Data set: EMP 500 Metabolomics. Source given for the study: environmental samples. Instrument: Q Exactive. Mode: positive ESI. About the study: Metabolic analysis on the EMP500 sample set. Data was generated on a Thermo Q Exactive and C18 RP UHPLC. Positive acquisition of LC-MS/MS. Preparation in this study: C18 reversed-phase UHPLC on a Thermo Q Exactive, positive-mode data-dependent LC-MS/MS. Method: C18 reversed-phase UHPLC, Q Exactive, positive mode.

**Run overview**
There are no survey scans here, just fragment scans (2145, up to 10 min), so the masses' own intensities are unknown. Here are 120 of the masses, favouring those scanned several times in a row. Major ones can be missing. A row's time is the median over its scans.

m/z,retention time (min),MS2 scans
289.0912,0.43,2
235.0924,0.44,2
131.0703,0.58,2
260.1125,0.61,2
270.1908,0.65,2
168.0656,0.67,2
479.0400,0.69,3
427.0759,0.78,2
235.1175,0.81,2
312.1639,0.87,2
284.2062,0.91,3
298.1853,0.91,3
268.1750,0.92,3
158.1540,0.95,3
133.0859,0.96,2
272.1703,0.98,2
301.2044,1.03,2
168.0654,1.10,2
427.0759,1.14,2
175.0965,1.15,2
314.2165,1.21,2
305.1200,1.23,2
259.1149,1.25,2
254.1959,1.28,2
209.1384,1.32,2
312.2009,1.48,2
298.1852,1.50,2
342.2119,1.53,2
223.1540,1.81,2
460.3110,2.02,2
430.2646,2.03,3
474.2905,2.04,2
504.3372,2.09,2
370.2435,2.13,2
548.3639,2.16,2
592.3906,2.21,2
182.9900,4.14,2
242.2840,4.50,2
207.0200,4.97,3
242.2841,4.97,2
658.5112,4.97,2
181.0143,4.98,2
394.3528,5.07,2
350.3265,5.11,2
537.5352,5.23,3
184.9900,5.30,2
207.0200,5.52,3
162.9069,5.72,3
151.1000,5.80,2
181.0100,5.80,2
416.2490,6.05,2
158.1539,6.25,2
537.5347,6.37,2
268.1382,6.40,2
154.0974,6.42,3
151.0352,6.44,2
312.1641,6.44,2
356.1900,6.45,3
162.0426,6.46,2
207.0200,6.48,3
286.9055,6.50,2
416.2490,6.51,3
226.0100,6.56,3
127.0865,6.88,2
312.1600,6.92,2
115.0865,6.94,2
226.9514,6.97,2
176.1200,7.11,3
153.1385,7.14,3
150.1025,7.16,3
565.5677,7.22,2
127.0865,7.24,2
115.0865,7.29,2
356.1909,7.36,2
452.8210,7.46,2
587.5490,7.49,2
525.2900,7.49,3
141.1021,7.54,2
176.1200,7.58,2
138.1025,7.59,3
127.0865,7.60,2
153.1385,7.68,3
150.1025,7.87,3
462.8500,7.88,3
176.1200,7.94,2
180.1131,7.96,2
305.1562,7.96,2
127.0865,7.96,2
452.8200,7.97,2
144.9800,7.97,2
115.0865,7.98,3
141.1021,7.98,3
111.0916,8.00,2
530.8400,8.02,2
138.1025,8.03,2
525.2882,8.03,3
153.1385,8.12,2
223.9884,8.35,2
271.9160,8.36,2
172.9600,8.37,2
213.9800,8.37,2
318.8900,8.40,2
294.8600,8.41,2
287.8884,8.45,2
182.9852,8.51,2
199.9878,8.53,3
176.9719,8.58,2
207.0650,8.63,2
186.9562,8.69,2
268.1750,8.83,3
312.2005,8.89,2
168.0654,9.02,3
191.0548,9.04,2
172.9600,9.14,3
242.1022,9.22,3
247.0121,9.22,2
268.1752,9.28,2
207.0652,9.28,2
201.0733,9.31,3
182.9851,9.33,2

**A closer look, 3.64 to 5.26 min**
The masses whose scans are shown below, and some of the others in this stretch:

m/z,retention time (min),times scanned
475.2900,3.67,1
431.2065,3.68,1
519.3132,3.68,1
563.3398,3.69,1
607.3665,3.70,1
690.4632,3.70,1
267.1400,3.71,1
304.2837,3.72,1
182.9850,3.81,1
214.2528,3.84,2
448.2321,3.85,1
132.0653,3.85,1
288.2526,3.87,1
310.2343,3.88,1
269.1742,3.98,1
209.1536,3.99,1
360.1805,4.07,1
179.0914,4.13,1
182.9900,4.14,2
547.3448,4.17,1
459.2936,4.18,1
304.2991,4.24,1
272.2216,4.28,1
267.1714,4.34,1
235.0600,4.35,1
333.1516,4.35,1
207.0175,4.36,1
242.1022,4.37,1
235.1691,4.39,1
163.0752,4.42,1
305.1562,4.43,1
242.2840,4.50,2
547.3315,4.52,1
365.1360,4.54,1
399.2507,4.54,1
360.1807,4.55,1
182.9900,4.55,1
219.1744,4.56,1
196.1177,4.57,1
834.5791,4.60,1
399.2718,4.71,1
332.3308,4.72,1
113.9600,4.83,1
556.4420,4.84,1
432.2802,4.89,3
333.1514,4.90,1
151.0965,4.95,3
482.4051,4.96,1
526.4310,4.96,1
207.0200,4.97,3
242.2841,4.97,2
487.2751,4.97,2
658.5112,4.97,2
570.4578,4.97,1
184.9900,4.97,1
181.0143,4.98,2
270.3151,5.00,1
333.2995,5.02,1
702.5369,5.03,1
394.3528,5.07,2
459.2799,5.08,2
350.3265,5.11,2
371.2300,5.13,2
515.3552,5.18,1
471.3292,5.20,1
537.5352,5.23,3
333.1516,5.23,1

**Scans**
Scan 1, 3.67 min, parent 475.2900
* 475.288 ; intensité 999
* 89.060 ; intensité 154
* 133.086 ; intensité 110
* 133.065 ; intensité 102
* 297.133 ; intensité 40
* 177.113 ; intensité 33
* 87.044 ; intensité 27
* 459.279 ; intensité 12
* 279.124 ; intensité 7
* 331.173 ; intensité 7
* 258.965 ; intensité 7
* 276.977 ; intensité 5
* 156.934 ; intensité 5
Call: Ion formula probably C24H43O9+. This ion alone may not settle the call. Estimated probability 0.71.
Peaks: 475.288: C24H43O9+ precursor; 177.113: C8H17O4+; 133.065: C9H9O+; 89.060: C4H9O2+; 87.044: C4H7O2+

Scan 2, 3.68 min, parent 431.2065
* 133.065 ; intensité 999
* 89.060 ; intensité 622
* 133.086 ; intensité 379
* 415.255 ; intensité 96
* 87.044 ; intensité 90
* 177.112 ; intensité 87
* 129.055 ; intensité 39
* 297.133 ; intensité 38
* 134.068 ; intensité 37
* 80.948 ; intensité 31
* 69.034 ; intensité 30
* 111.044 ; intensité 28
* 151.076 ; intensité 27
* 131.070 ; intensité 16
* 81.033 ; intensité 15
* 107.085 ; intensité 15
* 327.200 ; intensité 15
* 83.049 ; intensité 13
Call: Ion formula probably C24H31O7+. Estimated probability 0.61.
Peaks: 133.065: C9H9O+; 87.044: C4H7O2+

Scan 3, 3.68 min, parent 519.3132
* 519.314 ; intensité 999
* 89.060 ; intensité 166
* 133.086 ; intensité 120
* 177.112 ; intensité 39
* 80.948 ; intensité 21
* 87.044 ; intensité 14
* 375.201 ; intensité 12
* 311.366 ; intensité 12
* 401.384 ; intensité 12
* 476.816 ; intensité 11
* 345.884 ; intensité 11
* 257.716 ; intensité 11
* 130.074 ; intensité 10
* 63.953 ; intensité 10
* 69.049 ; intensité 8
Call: C21H47N2O12+; most likely C21H43NO12 as [M+NH4]+. No structure assigned. Estimated probability 0.76.
Ranked candidates for C21H43NO12 [M+NH4]+: NC(=O)OCCOCCOCCOCCOCCOCCOCCOCCOCCOCCO (in silico): 22%; not listed: 78%
Peaks: 519.314: C21H47N2O12+ precursor; 375.201: C18H31O8+; 177.112: C8H17O4+; 89.060: C4H9O2+; 87.044: C4H7O2+

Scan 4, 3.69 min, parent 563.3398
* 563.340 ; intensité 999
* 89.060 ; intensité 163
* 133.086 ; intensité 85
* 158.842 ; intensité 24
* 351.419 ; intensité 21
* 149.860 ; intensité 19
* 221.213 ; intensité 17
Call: [M+Na]+ of C26H52O11, probably CCCCCCCCOCCOCCOCCOCCOCCOCCOCCOCCOCC(=O)O. Estimated probability 0.70.
Ranked candidates for C26H52O11 [M+Na]+: CCCCCCCCOCCOCCOCCOCCOCCOCCOCCOCCOCC(=O)O: 70%; not listed: 30%
Peaks: 563.340: C26H52NaO11+ precursor; 89.060: C4H9O2+

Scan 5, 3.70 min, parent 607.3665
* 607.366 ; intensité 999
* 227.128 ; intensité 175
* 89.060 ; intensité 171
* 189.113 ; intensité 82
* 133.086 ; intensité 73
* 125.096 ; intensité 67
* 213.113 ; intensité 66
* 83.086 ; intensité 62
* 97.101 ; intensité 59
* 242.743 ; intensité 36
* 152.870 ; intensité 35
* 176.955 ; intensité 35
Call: C28H56NaO12+; most likely C28H56O12 as [M+Na]+. No structure assigned. This ion alone may not settle the call. Estimated probability 0.90.
Peaks: 607.366: C28H56NaO12+ precursor; 227.128: C12H19O4+; 213.113: C11H17O4+; 189.113: C9H17O4+; 125.096: C8H13O+; 97.101: C7H13+; 89.060: C4H9O2+; 83.086: C6H11+

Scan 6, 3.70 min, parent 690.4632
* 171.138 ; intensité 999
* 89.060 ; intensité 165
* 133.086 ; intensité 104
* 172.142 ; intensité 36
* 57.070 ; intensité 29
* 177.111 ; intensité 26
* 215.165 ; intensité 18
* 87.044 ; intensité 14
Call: [M+NH4]+ of C32H64O14, probably CCCCCCCC(=O)OCCOCCOCCOCCOCCOCCOCCOCCOCCOCCOCCOCCO. Estimated probability 0.77. Likely class: Fatty Acyls.
Ranked candidates for C32H64O14 [M+NH4]+: CCCCCCCC(=O)OCCOCCOCCOCCOCCOCCOCCOCCOCCOCCOCCOCCO: 77%; not listed: 23%
Peaks: 171.138: C10H19O2+; 89.060: C4H9O2+

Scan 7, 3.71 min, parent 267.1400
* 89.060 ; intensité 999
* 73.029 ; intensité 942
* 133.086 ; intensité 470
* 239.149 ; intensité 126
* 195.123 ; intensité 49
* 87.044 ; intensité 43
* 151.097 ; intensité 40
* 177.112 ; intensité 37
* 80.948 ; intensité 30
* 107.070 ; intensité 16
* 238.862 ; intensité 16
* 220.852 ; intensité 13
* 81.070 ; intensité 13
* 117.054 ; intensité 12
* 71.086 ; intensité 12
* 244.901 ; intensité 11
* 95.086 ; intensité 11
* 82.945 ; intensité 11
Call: Fragments with one fitting formula: 89.060 C4H9O2+, 73.029 C3H5O2+. Possible markers: 89.060 (polyethylene glycol unit). No confident formula. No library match.

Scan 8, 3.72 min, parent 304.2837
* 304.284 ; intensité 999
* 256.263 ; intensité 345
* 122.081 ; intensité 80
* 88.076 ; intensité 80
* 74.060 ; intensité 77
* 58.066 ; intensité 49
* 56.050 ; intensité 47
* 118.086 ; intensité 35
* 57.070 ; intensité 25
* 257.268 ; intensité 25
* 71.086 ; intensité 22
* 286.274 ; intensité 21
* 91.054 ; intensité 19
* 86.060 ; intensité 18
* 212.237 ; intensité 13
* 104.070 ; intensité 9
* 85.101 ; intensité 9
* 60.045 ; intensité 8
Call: The ion is C17H38NO3+. Estimated probability 0.98. Likely class: Organonitrogen compounds.
Peaks: 304.284: C17H38NO3+ precursor; 286.274: C17H36NO2+ loss of H2O; 256.263: C16H34NO+ loss of CH4O2; 122.081: C4H12NO3+ loss of C13H26; 118.086: C5H12NO2+ loss of C12H26O; 91.054: C7H7+; 88.076: C4H10NO+; 86.060: C4H8NO+; 74.060: C3H8NO+; 71.086: C5H11+; 58.066: C3H8N+; 57.070: C4H9+; 56.050: C3H6N+

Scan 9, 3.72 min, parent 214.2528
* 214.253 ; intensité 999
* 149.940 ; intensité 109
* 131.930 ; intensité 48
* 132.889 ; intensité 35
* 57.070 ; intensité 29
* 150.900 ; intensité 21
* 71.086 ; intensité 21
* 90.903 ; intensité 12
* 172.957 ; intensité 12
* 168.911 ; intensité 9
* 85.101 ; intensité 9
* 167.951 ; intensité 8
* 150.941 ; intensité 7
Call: Ion formula probably C14H32N+.

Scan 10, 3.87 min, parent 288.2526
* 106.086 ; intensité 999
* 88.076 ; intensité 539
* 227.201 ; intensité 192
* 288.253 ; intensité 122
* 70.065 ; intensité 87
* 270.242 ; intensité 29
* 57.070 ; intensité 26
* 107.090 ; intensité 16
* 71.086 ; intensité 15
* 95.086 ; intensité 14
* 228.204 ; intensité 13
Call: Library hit: Lauryl diethanolamide; C16H33NO3; [M+H]+; CCCCCCCCCCCC(=O)N(CCO)CCO. The spectrum does not place double bonds or branches. Class: Fatty Acyls.
Peaks: 288.253: C16H34NO3+ precursor; 270.242: C16H32NO2+ loss of H2O; 227.201: C14H27O2+ loss of C2H7NO; 106.086: C4H12NO2+ loss of C12H22O; 95.086: C7H11+; 88.076: C4H10NO+; 71.086: C5H11+; 70.065: C4H8N+; 57.070: C4H9+

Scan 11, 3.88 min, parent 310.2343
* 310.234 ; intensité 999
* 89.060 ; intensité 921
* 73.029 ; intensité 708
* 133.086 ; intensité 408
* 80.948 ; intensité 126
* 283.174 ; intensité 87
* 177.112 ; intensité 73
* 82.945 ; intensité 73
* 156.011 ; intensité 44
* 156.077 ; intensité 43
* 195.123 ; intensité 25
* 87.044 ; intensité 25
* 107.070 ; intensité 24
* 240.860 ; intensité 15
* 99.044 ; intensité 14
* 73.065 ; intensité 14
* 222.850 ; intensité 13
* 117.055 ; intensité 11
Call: Comes out with scan 10, and the two masses fit one molecule, C16H33NO3, as [M+H]+ there and [M+Na]+ here. Lauryl diethanolamide, CCCCCCCCCCCC(=O)N(CCO)CCO or a close isomer (C16H33NO3, [M+Na]+). Estimated probability 0.91. Likely class: Fatty Acyls. This ion alone may not settle the call.
Peaks: 310.234: C16H33NNaO3+ precursor; 73.029: C3H5O2+

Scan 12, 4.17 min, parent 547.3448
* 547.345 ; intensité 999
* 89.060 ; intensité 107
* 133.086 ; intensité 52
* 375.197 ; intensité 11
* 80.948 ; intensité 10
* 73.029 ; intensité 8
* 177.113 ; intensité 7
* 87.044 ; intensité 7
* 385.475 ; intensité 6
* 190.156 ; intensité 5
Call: Fragments with one fitting formula: 89.060 C4H9O2+, 87.044 C4H7O2+, 73.029 C3H5O2+. Possible markers: 89.060 (polyethylene glycol unit). Ranked ion formulas (unconfirmed): C26H52NaO10+, score 0.27. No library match.

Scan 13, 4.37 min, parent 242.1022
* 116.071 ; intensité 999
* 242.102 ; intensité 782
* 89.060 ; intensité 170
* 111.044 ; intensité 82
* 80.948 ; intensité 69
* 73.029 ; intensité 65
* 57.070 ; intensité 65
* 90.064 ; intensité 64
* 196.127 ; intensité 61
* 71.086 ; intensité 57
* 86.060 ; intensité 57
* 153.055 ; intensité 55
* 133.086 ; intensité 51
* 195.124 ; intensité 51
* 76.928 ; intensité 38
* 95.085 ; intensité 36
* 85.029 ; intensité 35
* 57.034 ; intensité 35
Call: The ion is C11H16NO5+. Estimated probability 0.99.
Peaks: 242.102: C11H16NO5+ precursor; 153.055: C8H9O3+ loss of C3H7NO2; 116.071: C5H10NO2+ loss of C6H6O3; 111.044: C6H7O2+ loss of C5H9NO3; 89.060: C4H9O2+ loss of C7H7NO3; 86.060: C4H8NO+ loss of C7H8O4; 73.029: C3H5O2+ loss of C8H11NO3; 71.086: C5H11+ loss of C6H5NO5; 57.070: C4H9+ loss of C7H7NO5

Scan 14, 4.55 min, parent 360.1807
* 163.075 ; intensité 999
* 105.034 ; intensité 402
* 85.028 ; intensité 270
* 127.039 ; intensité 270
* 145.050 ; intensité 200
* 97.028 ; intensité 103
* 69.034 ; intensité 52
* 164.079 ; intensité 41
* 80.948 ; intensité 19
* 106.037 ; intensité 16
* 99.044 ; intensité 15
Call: The ion is C20H26NO5+. Estimated probability 0.99. Likely class: Benzene and substituted derivatives.
Peaks: 163.075: C10H11O2+ loss of C10H15NO3; 145.050: C6H9O4+; 127.039: C6H7O3+; 105.034: C7H5O+; 97.028: C5H5O2+; 85.028: C4H5O2+; 69.034: C4H5O+

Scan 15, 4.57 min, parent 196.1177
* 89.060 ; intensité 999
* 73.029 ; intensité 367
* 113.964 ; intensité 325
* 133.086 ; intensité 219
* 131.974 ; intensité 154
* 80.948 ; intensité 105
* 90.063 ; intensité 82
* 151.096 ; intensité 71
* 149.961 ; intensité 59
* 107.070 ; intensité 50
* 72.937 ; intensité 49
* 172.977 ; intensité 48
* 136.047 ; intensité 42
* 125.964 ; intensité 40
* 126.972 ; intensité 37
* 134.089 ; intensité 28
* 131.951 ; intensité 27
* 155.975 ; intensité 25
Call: C7H18NO5+; most likely C7H14O5 as [M+NH4]+. No structure assigned. Estimated probability 0.91.
Ranked candidates for C7H14O5 [M+NH4]+: 2-[2-(2-hydroxyethoxy)ethoxy]ethyl formate, O=COCCOCCOCCO: 47%; 2-hydroxy-3-[2-(2-hydroxyethoxy)ethoxy]propanal, O=CC(O)COCCOCCO: 3%; not listed: 50%
Peaks: 151.096: C6H15O4+ loss of CH3NO; 107.070: C4H11O3+ loss of C3H7NO2; 89.060: C4H9O2+ loss of C3H9NO3; 73.029: C3H5O2+

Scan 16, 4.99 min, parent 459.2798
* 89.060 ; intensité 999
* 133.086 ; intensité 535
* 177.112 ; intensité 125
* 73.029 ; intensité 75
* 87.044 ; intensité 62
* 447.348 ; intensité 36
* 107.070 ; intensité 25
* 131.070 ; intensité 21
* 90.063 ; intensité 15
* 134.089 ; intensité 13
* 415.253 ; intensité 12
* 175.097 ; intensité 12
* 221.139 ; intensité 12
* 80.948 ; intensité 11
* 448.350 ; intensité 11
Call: [M+H]+ of C20H42O11; best candidate, uncertain: decaethylene glycol, OCCOCCOCCOCCOCCOCCOCCOCCOCCOCCO. Estimated probability 0.67. Likely class: Organooxygen compounds.
Ranked candidates for C20H42O11 [M+H]+: decaethylene glycol, OCCOCCOCCOCCOCCOCCOCCOCCOCCOCCO: 67%; not listed: 33%
Peaks: 177.112: C8H17O4+; 89.060: C4H9O2+; 87.044: C4H7O2+; 73.029: C3H5O2+

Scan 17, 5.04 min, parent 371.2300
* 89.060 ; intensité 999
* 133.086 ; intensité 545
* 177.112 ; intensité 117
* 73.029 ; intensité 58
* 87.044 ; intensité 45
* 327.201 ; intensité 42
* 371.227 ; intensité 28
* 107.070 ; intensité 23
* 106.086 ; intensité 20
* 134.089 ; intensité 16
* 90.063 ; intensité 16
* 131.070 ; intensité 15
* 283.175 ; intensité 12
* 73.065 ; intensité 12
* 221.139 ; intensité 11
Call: [M+H]+ of C16H34O9, probably Octaethylene glycol, OCCOCCOCCOCCOCCOCCOCCOCCO. Estimated probability 0.73. Likely class: Organooxygen compounds.
Ranked candidates for C16H34O9 [M+H]+: Octaethylene glycol, OCCOCCOCCOCCOCCOCCOCCOCCO: 73%; not listed: 27%
Peaks: 371.227: C16H35O9+ precursor; 327.201: C14H31O8+ loss of C2H4O; 177.112: C8H17O4+ loss of C8H18O5; 89.060: C4H9O2+; 87.044: C4H7O2+; 73.029: C3H5O2+

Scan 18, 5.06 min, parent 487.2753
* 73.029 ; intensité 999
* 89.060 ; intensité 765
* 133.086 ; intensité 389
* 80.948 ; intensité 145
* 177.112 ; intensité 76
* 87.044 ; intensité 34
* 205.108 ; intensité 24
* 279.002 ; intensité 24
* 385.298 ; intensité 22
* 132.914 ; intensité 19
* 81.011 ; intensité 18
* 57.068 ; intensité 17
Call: Ion formula probably C21H43O12+. Estimated probability 0.54.
Ranked candidates for C21H42O12 [M+H]+: O=COCCOCCOCCOCCOCCOCCOCCOCCOCCOCCO (in silico): 14%; not listed: 86%
Peaks: 177.112: C8H17O4+; 89.060: C4H9O2+; 73.029: C3H5O2+

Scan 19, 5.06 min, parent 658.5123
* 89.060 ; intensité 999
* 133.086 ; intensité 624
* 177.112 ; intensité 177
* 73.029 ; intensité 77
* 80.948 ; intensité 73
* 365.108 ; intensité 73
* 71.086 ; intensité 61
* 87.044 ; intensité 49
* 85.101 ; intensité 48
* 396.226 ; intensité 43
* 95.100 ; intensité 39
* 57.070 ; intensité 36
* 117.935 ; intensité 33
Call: C33H72NO11+; most likely C33H68O11 as [M+NH4]+. No structure assigned. Estimated probability 0.82. Likely class: Organooxygen compounds. A better scan would help confirm this.
Peaks: 177.112: C8H17O4+; 89.060: C4H9O2+; 87.044: C4H7O2+; 85.101: C6H13+; 73.029: C3H5O2+; 71.086: C5H11+

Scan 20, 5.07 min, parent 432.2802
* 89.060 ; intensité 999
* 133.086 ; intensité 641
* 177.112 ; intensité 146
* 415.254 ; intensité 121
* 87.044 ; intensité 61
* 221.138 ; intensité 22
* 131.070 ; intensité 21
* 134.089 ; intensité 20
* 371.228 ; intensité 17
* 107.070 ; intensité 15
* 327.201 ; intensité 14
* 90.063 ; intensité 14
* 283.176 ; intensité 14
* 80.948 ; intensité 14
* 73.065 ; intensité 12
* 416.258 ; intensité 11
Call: [M+NH4]+ of C18H38O10, probably Nonaethylene glycol, OCCOCCOCCOCCOCCOCCOCCOCCOCCO. Estimated probability 0.88. Likely class: Organooxygen compounds.
Ranked candidates for C18H38O10 [M+NH4]+: Nonaethylene glycol, OCCOCCOCCOCCOCCOCCOCCOCCOCCO: 88%; not listed: 12%
Peaks: 415.254: C18H39O10+ loss of NH3; 177.112: C8H17O4+; 89.060: C4H9O2+; 87.044: C4H7O2+

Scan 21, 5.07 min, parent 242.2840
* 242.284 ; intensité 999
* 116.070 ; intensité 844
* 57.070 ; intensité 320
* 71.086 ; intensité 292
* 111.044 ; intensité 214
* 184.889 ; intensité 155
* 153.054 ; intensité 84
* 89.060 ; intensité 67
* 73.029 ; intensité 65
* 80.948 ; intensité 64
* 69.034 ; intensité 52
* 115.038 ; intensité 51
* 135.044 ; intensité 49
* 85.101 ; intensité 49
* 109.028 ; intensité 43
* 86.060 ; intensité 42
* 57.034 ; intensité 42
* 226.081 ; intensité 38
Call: The ion is C16H36N+.

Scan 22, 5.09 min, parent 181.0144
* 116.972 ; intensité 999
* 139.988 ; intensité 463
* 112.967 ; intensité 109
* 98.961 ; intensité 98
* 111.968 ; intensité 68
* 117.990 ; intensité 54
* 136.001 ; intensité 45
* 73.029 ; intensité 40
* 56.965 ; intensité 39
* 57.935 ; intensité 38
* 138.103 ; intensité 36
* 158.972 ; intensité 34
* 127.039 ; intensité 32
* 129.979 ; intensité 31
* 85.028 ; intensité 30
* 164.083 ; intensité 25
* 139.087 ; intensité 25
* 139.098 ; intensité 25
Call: Reads as inorganic or metal-containing ion. Estimated probability 0.80.

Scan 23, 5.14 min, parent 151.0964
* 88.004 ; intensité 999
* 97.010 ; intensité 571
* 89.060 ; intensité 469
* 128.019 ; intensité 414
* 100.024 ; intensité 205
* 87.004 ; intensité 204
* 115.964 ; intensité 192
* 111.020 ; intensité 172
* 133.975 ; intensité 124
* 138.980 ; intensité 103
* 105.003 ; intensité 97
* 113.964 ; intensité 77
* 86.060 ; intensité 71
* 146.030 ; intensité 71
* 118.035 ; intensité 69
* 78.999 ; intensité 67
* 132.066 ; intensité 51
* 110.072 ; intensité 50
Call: The ion is C6H15O4+. Some main peaks are unassigned, so the spectrum may be mixed.

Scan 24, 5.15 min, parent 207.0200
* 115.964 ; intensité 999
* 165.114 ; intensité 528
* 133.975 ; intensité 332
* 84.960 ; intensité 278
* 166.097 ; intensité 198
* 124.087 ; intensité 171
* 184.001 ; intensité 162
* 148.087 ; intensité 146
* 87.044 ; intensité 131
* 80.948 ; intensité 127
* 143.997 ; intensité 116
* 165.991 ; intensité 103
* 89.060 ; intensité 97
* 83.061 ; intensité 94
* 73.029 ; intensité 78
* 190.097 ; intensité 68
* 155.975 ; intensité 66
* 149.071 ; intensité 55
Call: No confident formula. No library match.

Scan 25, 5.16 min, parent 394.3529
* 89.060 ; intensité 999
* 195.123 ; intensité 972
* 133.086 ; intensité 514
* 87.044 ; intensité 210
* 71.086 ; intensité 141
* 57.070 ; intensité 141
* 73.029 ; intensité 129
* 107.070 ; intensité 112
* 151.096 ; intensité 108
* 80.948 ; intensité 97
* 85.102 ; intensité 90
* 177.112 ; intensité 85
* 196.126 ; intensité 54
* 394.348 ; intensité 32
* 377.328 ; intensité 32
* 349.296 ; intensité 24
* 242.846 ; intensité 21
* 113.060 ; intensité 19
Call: Ion formula probably C21H48NO5+. Estimated probability 0.66.
Ranked candidates for C21H44O5 [M+NH4]+: 2-[2-[2-(2-tridecoxyethoxy)ethoxy]ethoxy]ethanol, CCCCCCCCCCCCCOCCOCCOCCOCCO: 26%; not listed: 74%
Peaks: 195.123: C8H19O5+ loss of C13H29N; 151.096: C6H15O4+; 107.070: C4H11O3+; 87.044: C4H7O2+; 85.102: C6H13+; 73.029: C3H5O2+; 71.086: C5H11+; 57.070: C4H9+

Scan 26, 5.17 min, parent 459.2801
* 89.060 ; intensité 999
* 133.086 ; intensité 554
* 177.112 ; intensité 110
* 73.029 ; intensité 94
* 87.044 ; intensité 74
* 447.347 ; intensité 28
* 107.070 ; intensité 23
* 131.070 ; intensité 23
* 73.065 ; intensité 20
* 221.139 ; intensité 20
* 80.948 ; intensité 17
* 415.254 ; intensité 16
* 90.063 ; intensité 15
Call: [M+H]+ of C20H42O11; best candidate, uncertain: decaethylene glycol, OCCOCCOCCOCCOCCOCCOCCOCCOCCOCCO. Estimated probability 0.67. Likely class: Organooxygen compounds.
Ranked candidates for C20H42O11 [M+H]+: decaethylene glycol, OCCOCCOCCOCCOCCOCCOCCOCCOCCOCCO: 67%; not listed: 33%
Peaks: 177.112: C8H17O4+; 89.060: C4H9O2+; 87.044: C4H7O2+; 73.029: C3H5O2+

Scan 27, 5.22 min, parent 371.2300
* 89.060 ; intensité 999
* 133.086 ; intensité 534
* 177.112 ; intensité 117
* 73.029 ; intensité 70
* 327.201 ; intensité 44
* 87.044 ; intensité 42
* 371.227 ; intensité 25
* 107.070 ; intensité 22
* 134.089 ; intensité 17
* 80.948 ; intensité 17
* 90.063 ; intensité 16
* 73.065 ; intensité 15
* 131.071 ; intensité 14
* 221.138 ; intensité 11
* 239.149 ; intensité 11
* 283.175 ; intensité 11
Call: Likely Octaethylene glycol, OCCOCCOCCOCCOCCOCCOCCOCCO or a close isomer (C16H34O9, [M+H]+). Estimated probability 0.77.
Ranked candidates for C16H34O9 [M+H]+: Octaethylene glycol, OCCOCCOCCOCCOCCOCCOCCOCCO: 46%; not listed: 54%
Peaks: 371.227: C16H35O9+ precursor; 327.201: C14H31O8+ loss of C2H4O; 177.112: C8H17O4+ loss of C8H18O5; 89.060: C4H9O2+; 87.044: C4H7O2+; 73.029: C3H5O2+

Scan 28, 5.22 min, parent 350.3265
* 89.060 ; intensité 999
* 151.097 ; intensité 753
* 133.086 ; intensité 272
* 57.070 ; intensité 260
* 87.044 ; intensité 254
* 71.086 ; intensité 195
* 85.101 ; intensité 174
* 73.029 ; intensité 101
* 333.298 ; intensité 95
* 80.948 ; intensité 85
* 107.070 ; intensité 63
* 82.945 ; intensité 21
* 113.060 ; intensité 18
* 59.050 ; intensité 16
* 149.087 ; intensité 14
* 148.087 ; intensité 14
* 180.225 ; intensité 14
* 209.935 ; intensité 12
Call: Tentatively 2-[2-(2-tridecoxyethoxy)ethoxy]ethanol, CCCCCCCCCCCCCOCCOCCOCCO or a related isomer (C19H40O4, [M+NH4]+). Estimated probability 0.57. Likely class: Organooxygen compounds.
Peaks: 151.097: C6H15O4+ loss of C13H29N; 107.070: C4H11O3+; 87.044: C4H7O2+; 85.101: C6H13+; 73.029: C3H5O2+; 71.086: C5H11+; 57.070: C4H9+

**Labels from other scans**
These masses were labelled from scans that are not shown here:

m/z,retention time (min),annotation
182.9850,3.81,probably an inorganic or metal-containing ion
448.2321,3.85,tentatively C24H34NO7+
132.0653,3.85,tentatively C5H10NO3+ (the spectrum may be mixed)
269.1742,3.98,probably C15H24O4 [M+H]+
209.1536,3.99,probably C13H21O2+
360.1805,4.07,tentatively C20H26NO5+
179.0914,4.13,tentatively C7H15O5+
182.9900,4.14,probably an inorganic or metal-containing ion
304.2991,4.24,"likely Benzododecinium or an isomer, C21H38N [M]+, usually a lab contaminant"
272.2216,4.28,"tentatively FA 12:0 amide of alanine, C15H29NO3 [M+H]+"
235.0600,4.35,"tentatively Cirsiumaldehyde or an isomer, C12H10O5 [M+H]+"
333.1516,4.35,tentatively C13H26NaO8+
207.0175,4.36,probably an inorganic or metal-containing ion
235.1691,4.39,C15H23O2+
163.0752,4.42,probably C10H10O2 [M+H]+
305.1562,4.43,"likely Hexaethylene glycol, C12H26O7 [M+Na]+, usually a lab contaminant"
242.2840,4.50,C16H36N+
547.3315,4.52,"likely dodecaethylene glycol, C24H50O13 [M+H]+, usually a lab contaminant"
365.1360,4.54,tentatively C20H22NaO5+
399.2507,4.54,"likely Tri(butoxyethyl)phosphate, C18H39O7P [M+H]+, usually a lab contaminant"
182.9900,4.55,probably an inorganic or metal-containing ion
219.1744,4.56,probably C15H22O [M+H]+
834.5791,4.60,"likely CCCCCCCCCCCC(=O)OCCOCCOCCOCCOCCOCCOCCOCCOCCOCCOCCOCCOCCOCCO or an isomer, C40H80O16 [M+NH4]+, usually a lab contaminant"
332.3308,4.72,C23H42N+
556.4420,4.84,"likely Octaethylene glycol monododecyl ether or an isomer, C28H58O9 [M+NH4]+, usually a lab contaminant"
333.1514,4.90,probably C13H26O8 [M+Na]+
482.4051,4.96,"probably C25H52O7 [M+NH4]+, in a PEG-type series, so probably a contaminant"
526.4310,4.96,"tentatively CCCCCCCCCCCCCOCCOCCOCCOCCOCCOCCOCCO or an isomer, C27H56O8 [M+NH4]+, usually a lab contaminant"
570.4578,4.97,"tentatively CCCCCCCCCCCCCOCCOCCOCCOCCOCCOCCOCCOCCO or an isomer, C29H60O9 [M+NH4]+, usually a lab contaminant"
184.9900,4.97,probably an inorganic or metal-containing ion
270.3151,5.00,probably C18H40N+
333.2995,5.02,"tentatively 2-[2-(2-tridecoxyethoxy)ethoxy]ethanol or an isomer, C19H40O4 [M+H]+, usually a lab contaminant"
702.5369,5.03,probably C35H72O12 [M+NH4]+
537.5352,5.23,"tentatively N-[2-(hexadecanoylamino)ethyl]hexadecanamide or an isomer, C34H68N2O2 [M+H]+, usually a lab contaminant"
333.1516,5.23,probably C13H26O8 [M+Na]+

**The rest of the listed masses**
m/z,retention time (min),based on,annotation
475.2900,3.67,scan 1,tentatively C24H43O9+
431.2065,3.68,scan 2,tentatively C24H31O7+
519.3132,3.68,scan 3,probably C21H43NO12 [M+NH4]+
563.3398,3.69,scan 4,"likely CCCCCCCCOCCOCCOCCOCCOCCOCCOCCOCCOCC(=O)O, C26H52O11 [M+Na]+, usually a lab contaminant"
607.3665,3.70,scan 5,probably C28H56O12 [M+Na]+
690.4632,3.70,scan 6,"likely CCCCCCCC(=O)OCCOCCOCCOCCOCCOCCOCCOCCOCCOCCOCCOCCO, C32H64O14 [M+NH4]+, usually a lab contaminant"
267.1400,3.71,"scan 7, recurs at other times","not assigned (perhaps background, or a peak's tail)"
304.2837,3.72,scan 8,C17H38NO3+
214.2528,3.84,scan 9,tentatively C14H32N+
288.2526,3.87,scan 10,"putatively Lauryl diethanolamide or an isomer, C16H33NO3 [M+H]+, usually a lab contaminant"
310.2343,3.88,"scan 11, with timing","probably [M+Na]+ of the molecule that gives 288.2526 (putatively Lauryl diethanolamide or an isomer), usually a lab contaminant"
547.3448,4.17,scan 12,not assigned
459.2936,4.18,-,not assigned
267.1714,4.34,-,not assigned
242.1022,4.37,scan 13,C11H16NO5+
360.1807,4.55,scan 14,C20H26NO5+
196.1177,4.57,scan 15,probably C7H14O5 [M+NH4]+
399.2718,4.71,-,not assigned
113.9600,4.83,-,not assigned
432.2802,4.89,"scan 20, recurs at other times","likely Nonaethylene glycol, C18H38O10 [M+NH4]+, usually a lab contaminant (perhaps background, or a peak's tail)"
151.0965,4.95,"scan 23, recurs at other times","probably C6H15O4+ (the spectrum may be mixed) (perhaps background, or a peak's tail)"
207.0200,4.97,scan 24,not assigned
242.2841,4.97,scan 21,probably C16H36N+
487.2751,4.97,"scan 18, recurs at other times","tentatively C21H43O12+ (perhaps background, or a peak's tail)"
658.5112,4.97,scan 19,probably C33H68O11 [M+NH4]+
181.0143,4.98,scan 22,probably an inorganic or metal-containing ion
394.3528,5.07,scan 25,"tentatively C21H48NO5+, in a PEG-type series, so probably a contaminant"
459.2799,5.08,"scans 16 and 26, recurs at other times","tentatively decaethylene glycol, C20H42O11 [M+H]+, usually a lab contaminant (perhaps background, or a peak's tail)"
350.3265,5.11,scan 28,"tentatively 2-[2-(2-tridecoxyethoxy)ethoxy]ethanol or an isomer, C19H40O4 [M+NH4]+, usually a lab contaminant"
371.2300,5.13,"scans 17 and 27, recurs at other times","likely Octaethylene glycol, C16H34O9 [M+H]+, usually a lab contaminant (perhaps background, or a peak's tail)"
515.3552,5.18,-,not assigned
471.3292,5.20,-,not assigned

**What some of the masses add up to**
- At 3.87 min, 2 masses probably come from one molecule, putatively Lauryl diethanolamide or an isomer (C16H33NO3), usually a lab contaminant: 288.2526 [M+H]+ and 310.2343 [M+Na]+.